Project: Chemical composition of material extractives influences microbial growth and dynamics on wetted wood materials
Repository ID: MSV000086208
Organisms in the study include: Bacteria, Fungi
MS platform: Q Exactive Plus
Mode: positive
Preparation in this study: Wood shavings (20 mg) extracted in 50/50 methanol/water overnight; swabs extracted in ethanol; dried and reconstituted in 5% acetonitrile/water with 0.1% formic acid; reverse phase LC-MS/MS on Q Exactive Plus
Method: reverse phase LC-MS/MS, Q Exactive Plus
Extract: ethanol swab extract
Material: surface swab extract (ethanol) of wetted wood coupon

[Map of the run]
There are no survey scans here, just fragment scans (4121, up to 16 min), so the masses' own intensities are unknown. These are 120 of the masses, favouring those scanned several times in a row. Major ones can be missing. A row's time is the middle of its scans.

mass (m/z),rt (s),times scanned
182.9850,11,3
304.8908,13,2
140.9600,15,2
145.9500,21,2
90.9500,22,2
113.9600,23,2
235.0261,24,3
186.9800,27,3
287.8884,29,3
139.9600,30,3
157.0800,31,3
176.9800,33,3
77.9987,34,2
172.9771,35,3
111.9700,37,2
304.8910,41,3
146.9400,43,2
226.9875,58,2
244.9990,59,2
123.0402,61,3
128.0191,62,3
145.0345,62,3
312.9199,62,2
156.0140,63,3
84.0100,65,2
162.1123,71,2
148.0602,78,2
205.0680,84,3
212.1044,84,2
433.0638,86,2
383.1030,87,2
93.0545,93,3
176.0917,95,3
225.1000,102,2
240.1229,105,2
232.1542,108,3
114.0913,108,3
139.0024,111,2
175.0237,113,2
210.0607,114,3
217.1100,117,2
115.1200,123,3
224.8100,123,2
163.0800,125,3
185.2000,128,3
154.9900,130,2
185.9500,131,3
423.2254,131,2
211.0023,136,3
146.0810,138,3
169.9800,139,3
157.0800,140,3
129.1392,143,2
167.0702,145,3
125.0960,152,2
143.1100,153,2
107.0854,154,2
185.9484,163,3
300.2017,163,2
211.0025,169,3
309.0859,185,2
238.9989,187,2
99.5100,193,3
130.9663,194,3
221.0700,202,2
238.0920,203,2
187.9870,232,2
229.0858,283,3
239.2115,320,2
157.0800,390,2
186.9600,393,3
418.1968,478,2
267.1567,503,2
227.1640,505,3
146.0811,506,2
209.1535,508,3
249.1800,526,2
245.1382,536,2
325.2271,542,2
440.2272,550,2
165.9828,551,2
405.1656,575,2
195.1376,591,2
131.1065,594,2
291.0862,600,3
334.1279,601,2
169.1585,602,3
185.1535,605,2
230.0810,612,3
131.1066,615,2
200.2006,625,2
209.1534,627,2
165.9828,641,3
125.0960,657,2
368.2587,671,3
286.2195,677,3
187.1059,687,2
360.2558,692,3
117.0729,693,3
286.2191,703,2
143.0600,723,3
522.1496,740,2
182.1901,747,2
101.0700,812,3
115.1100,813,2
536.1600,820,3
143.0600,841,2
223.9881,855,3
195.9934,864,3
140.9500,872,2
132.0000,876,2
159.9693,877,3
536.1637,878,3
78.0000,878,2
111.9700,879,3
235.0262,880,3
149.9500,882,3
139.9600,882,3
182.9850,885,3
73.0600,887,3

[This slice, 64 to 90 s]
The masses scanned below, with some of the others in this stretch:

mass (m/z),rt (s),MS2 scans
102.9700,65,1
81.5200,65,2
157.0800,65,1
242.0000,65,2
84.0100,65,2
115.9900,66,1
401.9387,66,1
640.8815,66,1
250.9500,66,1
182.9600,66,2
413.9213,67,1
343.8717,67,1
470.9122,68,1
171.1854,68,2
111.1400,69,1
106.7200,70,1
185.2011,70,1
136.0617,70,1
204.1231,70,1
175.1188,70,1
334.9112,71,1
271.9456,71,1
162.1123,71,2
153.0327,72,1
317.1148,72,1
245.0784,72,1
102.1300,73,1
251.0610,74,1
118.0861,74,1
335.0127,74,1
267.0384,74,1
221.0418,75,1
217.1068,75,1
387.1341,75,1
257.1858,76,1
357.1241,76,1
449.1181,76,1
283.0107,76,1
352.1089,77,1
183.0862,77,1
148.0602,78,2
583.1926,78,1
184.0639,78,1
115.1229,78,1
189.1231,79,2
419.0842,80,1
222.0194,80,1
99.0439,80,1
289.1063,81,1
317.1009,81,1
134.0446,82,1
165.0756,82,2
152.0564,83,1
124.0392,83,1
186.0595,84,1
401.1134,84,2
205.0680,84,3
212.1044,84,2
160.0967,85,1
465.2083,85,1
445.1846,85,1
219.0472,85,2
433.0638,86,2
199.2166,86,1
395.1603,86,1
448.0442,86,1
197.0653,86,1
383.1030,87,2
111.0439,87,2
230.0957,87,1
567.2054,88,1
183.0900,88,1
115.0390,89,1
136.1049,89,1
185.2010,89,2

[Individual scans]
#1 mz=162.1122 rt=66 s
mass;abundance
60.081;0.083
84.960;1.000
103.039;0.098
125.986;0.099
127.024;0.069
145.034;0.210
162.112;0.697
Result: Ion formula C7H16NO3+; adduct and structure open. Much of the strong signal is not assigned to this ion.

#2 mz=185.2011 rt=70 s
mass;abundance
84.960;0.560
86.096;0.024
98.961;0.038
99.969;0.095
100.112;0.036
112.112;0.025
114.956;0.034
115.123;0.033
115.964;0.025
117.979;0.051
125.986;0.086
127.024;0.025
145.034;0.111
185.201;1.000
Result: Fragments with one fitting formula: 115.123 C6H15N2+, 100.112 C6H14N+. No formula scored well. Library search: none.

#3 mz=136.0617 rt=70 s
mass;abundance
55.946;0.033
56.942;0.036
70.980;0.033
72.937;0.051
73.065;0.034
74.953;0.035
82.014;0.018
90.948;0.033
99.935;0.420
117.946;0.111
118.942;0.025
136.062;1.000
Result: Ion formula C5H6N5+; adduct and structure open.

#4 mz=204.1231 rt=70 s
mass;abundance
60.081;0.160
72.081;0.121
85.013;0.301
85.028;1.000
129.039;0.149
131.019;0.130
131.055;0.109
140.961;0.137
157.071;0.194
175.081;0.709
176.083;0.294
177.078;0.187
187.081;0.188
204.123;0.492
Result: Tentative composition C9H18NO4+.

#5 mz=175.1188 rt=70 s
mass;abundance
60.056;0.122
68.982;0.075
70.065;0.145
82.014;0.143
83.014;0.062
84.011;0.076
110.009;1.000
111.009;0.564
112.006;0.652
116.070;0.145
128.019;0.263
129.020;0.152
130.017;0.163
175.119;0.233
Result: Ion formula C6H15N4O2+; adduct and structure open. A better scan would help confirm this. Much of the strong signal is not assigned to this ion.

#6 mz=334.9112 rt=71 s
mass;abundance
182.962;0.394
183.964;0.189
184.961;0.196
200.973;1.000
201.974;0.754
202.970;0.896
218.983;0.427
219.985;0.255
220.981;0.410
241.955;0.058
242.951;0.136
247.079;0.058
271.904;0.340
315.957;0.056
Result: Likely inorganic or metal-containing ion. Confidence 0.80.

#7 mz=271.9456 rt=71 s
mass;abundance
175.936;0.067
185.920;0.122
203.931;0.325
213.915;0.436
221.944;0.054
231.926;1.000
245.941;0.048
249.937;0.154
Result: Likely inorganic or metal-containing ion. Confidence 0.80.

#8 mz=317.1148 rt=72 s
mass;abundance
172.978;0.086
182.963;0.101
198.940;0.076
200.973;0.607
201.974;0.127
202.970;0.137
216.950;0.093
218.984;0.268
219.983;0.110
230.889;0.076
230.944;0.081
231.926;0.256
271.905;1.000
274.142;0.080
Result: No formula scored well. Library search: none.

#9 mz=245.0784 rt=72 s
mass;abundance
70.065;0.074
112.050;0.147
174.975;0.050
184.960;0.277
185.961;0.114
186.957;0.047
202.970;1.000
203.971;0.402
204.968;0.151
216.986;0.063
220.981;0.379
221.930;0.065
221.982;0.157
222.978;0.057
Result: Ion formula C12H14NaO4+; adduct and structure open. This ion alone may not settle the call. Much of the strong signal is not assigned to this ion.

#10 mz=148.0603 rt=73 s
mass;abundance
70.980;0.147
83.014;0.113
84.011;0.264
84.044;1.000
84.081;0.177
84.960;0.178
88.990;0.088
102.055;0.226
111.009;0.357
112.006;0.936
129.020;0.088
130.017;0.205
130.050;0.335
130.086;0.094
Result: Likely formula C5H9NO4 ([M+H]+, ion C5H10NO4+). Much of the strong signal is not assigned to this ion.

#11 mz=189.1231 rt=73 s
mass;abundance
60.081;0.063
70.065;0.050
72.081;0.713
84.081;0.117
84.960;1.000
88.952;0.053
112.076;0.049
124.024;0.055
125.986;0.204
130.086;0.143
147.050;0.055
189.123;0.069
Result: Likely formula C8H16N2O3 ([M+H]+, ion C8H17N2O3+). Much of the strong signal is not assigned to this ion.

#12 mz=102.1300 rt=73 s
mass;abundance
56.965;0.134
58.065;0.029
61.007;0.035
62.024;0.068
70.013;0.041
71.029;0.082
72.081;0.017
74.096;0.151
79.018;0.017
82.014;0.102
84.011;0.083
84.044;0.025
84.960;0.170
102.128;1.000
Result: Likely formula C6H15N ([M+H]+, ion C6H16N+).

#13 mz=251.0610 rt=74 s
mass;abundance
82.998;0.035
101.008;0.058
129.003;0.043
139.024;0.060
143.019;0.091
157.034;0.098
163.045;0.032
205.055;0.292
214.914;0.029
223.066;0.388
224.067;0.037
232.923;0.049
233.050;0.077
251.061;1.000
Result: Precursor loses H2O to 233.050, CO to 223.066, CH2O2 to 205.055. No formula scored well. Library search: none.

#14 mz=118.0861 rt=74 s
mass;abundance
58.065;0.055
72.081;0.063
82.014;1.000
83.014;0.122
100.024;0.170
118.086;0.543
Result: Ion formula C5H12NO2+; adduct and structure open. Much of the strong signal is not assigned to this ion.

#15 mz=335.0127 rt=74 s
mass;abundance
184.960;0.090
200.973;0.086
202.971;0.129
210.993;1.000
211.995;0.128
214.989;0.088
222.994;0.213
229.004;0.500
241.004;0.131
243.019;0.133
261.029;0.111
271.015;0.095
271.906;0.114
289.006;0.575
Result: Precursor loses CH2O2 to 289.006, C5H8O4 to 202.971. Candidate ion formulas, none certain: C9H11N4O6S2+, score 0.28. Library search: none.

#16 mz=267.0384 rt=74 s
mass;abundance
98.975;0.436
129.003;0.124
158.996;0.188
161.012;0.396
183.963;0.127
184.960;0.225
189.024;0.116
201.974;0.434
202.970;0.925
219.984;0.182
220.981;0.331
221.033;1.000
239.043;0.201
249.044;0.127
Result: Reads as calcium adduct ion (CaC7H15O8+). A better scan would help confirm this. Confidence 0.72.

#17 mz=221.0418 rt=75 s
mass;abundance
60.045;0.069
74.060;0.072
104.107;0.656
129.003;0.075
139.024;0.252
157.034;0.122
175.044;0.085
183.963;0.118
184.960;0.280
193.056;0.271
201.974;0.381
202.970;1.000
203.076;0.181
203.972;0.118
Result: Fragments with one fitting formula: 74.060 C3H8NO+, 60.045 C2H6NO+. No formula scored well. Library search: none.

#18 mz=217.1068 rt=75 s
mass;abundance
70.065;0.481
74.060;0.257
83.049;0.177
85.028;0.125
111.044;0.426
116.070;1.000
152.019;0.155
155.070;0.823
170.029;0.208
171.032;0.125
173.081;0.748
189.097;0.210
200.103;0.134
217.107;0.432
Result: [M+Na]+ of C9H14N4O; best candidate, uncertain: Azimexon, CC(C)(N1CC1C#N)N1CC1C(N)=O. Confidence 0.58.
Ranked candidates for C9H14N4O [M+Na]+:
- 0.58 Azimexon, CC(C)(N1CC1C#N)N1CC1C(N)=O
- 0.42 something else
Annotated peaks:
- 70.065: C4H8N+
- 74.060: C3H8NO+
- 83.049: C5H7O+
- 217.107: precursor

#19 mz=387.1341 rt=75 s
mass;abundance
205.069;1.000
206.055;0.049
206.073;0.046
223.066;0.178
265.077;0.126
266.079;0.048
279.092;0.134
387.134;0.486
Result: Candidate ion formulas, none certain: C15H23N4O6S+, score 0.10. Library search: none.

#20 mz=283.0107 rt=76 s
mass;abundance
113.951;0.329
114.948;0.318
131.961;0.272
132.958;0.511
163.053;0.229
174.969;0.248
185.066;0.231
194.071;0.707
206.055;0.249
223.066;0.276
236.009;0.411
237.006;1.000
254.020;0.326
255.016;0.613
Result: Likely inorganic or metal-containing ion. A better scan would help confirm this. Confidence 0.76.

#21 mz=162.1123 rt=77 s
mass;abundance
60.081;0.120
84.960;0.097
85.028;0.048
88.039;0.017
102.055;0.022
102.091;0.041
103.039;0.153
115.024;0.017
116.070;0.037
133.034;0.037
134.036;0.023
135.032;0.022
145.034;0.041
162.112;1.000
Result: Ion formula C7H16NO3+; adduct and structure open. Confidence 0.98.
Annotated peaks:
- 60.081: C3H10N+
- 85.028: C4H5O2+
- 88.039: C3H6NO2+
- 102.055: C4H8NO2+
- 102.091: C5H12NO+
- 103.039: C4H7O3+
- 116.070: C5H10NO2+
- 162.112: precursor

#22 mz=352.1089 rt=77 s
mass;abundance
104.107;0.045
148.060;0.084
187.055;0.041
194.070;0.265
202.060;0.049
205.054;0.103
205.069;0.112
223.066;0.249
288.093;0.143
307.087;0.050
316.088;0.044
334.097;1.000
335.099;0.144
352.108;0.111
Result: Precursor loses H2O to 334.097, CH2O2 + H2O to 288.093, C5H7NO3 to 223.066. Candidate ion formulas, none certain: C16H16F2N3O4+, score 0.09. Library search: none.

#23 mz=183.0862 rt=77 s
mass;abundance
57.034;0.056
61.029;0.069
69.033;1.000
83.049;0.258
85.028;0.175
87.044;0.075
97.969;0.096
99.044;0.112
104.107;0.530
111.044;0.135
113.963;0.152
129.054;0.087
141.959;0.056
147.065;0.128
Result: [M+H]+ of C6H14O6; probably Mannitol, OCC(O)C(O)C(O)C(O)CO or a near isomer. Confidence 0.88. Class: Organooxygen compounds.
Annotated peaks:
- 57.034: C3H5O+
- 61.029: C2H5O2+
- 69.033: C4H5O+
- 83.049: C5H7O+
- 85.028: C4H5O2+
- 87.044: C4H7O2+
- 99.044: C5H7O2+
- 111.044: C6H7O2+
- 129.054: C6H9O3+
- 147.065: C6H11O4+

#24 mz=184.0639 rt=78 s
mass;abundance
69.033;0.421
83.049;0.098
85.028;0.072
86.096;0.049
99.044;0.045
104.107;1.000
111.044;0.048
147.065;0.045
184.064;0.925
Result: Likely choline sulfate, C[N+](C)(C)CCOS(=O)(=O)[O-] (C5H13NO4S, [M+H]+). Confidence 0.71. Class: Organic sulfuric acids and derivatives.
Ranked candidates for C5H13NO4S [M+H]+:
- 0.71 choline sulfate, C[N+](C)(C)CCOS(=O)(=O)[O-]
- 0.29 something else
Annotated peaks:
- 69.033: C4H5O+
- 83.049: C5H7O+
- 85.028: C4H5O2+
- 86.096: C5H12N+
- 99.044: C5H7O2+
- 104.107: C5H14NO+ choline
- 184.064: precursor

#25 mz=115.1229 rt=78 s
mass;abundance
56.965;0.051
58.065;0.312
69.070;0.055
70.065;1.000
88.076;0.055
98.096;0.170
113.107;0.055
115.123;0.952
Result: Likely formula C6H14N2 ([M+H]+, ion C6H15N2+). Confidence 0.86.
Ranked candidates for C6H14N2 [M+H]+:
- 0.06 2,5-dimethylpiperazine, CC1CNC(C)CN1
- 0.04 1,5-Diazacyclooctane, C1CNCCCNC1
- 0.90 something else
Annotated peaks:
- 58.065: C3H8N+
- 69.070: C5H9+
- 70.065: C4H8N+
- 98.096: C6H12N+
- 115.123: precursor

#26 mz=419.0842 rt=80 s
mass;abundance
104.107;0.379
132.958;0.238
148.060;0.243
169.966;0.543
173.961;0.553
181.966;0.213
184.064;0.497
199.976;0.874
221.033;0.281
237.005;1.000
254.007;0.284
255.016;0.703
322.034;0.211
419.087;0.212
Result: Reads as iron adduct ion (FeC12H27O12+). Confidence 0.80.

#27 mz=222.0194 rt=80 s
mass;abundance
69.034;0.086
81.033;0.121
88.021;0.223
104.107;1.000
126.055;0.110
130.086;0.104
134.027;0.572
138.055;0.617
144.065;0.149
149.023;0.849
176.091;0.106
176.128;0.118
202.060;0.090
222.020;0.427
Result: Appears at about the same time as scan 24, and together they fit one molecule, C5H13NO4S, as [M+H]+ there and [M+K]+ here. So this ion is probably C5H13KNO4S+.

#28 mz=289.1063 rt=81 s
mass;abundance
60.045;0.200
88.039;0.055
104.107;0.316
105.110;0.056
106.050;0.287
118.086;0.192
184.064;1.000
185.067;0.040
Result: Fragments with one fitting formula: 118.086 C5H12NO2+, 104.107 C5H14NO+, 88.039 C3H6NO2+, 60.045 C2H6NO+. No formula scored well. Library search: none.

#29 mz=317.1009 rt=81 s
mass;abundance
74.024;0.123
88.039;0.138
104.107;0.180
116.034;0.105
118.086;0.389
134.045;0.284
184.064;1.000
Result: Fragments with one fitting formula: 118.086 C5H12NO2+, 104.107 C5H14NO+, 88.039 C3H6NO2+, 74.024 C2H4NO2+. No formula scored well. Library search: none.

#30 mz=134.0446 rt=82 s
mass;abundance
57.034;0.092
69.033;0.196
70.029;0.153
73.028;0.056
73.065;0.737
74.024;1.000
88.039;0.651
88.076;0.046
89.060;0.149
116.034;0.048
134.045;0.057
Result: Likely Aspartic acid, NC(CC(=O)O)C(=O)O (C4H7NO4, [M+H]+). Confidence 0.81. Class: Carboxylic acids and derivatives.
Ranked candidates for C4H7NO4 [M+H]+:
- 0.81 Aspartic acid, NC(CC(=O)O)C(=O)O
- 0.19 something else
Annotated peaks:
- 57.034: C3H5O+
- 70.029: C3H4NO+
- 73.028: C3H5O2+
- 74.024: C2H4NO2+
- 88.039: C3H6NO2+
- 116.034: C4H6NO3+
- 134.045: precursor

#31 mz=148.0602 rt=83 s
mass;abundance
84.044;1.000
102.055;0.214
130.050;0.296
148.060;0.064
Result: glutamic acid, C5H9NO4, [M+H]+, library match (level 2). SMILES NC(CCC(=O)O)C(=O)O Regioisomers cannot be ruled out by MS2. Compound class: Organic acids and derivatives > Carboxylic acids and derivatives.
Annotated peaks:
- 84.044: C4H6NO+
- 102.055: C4H8NO2+
- 130.050: C5H8NO3+
- 148.060: precursor

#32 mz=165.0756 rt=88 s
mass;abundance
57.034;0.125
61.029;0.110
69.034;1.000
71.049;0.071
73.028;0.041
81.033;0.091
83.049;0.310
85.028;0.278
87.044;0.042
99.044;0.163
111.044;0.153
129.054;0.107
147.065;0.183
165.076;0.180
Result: Ion formula C6H13O5+; adduct and structure open. Confidence 1.00. Class: Organooxygen compounds.
Annotated peaks:
- 57.034: C3H5O+
- 61.029: C2H5O2+
- 69.034: C4H5O+
- 71.049: C4H7O+
- 73.028: C3H5O2+
- 81.033: C5H5O+
- 83.049: C5H7O+
- 85.028: C4H5O2+
- 87.044: C4H7O2+
- 99.044: C5H7O2+
- 111.044: C6H7O2+
- 129.054: C6H9O3+
- 147.065: C6H11O4+
- 165.076: precursor

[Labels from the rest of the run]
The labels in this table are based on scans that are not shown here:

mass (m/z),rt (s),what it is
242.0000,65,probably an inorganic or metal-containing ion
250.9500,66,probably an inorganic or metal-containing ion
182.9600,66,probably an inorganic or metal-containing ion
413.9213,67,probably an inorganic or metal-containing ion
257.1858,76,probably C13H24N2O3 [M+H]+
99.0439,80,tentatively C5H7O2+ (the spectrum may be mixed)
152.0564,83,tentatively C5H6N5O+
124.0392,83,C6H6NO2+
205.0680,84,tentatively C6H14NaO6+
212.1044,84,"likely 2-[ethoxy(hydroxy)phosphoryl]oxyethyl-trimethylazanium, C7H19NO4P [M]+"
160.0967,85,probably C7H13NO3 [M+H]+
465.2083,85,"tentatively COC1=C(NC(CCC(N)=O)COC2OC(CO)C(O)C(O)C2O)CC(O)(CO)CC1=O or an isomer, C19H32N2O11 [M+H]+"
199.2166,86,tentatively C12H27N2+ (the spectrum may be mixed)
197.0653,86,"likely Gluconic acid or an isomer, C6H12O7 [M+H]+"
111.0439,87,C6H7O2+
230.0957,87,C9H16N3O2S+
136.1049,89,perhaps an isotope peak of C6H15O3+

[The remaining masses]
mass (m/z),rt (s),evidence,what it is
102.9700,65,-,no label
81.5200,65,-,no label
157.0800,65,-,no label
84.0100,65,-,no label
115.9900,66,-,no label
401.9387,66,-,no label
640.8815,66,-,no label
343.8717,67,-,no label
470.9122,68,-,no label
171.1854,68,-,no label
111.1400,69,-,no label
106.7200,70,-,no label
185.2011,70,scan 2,no label
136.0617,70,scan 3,probably C5H6N5+
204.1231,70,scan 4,tentatively C9H18NO4+
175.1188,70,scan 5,probably C6H15N4O2+ (the spectrum may be mixed)
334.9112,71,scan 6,probably an inorganic or metal-containing ion
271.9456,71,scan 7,probably an inorganic or metal-containing ion
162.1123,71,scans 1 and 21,probably C7H16NO3+ (the spectrum may be mixed)
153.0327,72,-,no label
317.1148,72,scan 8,no label
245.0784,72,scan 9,probably C12H14NaO4+ (the spectrum may be mixed)
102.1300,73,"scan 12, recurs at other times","probably C6H15N [M+H]+ (perhaps background, or a peak's tail)"
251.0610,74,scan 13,no label
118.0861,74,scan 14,probably C5H12NO2+ (the spectrum may be mixed)
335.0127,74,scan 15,no label
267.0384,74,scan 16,probably a calcium adduct ion
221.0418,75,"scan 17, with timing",probably [M+K]+ of the molecule that gives 183.0862 (likely Mannitol or an isomer)
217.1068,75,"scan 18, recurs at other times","tentatively Azimexon, C9H14N4O [M+Na]+ (perhaps background, or a peak's tail)"
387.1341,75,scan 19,no label
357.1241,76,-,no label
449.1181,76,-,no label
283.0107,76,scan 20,probably an inorganic or metal-containing ion
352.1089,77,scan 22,no label
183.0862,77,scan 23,"likely Mannitol or an isomer, C6H14O6 [M+H]+"
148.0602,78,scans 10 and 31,"putatively glutamic acid, C5H9NO4 [M+H]+"
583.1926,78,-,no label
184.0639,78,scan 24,"likely choline sulfate, C5H13NO4S [M+H]+"
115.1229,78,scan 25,probably C6H14N2 [M+H]+
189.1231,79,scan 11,probably C8H16N2O3 [M+H]+ (the spectrum may be mixed)
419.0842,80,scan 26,probably an iron adduct ion
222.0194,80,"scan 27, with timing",probably [M+K]+ of the molecule that gives 184.0639 (likely choline sulfate)
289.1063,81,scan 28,no label
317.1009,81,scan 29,no label
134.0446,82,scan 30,"likely Aspartic acid, C4H7NO4 [M+H]+"
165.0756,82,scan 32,C6H13O5+
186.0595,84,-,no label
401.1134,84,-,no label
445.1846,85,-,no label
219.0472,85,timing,probably [M+Na]+ of the molecule that gives 197.0653 (likely Gluconic acid or an isomer)
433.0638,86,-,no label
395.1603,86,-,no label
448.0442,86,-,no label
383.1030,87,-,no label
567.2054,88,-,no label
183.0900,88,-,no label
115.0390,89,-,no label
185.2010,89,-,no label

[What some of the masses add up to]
- At 77 s, 2 masses probably come from one molecule, likely Mannitol or an isomer (C6H14O6): 183.0862 [M+H]+ and 221.0418 [M+K]+.
- At 78 s, 2 masses probably come from one molecule, likely choline sulfate (C5H13NO4S): 184.0639 [M+H]+ and 222.0194 [M+K]+.
- At 86 s, 2 masses probably come from one molecule, likely Gluconic acid or an isomer (C6H12O7): 197.0653 [M+H]+ and 219.0472 [M+Na]+.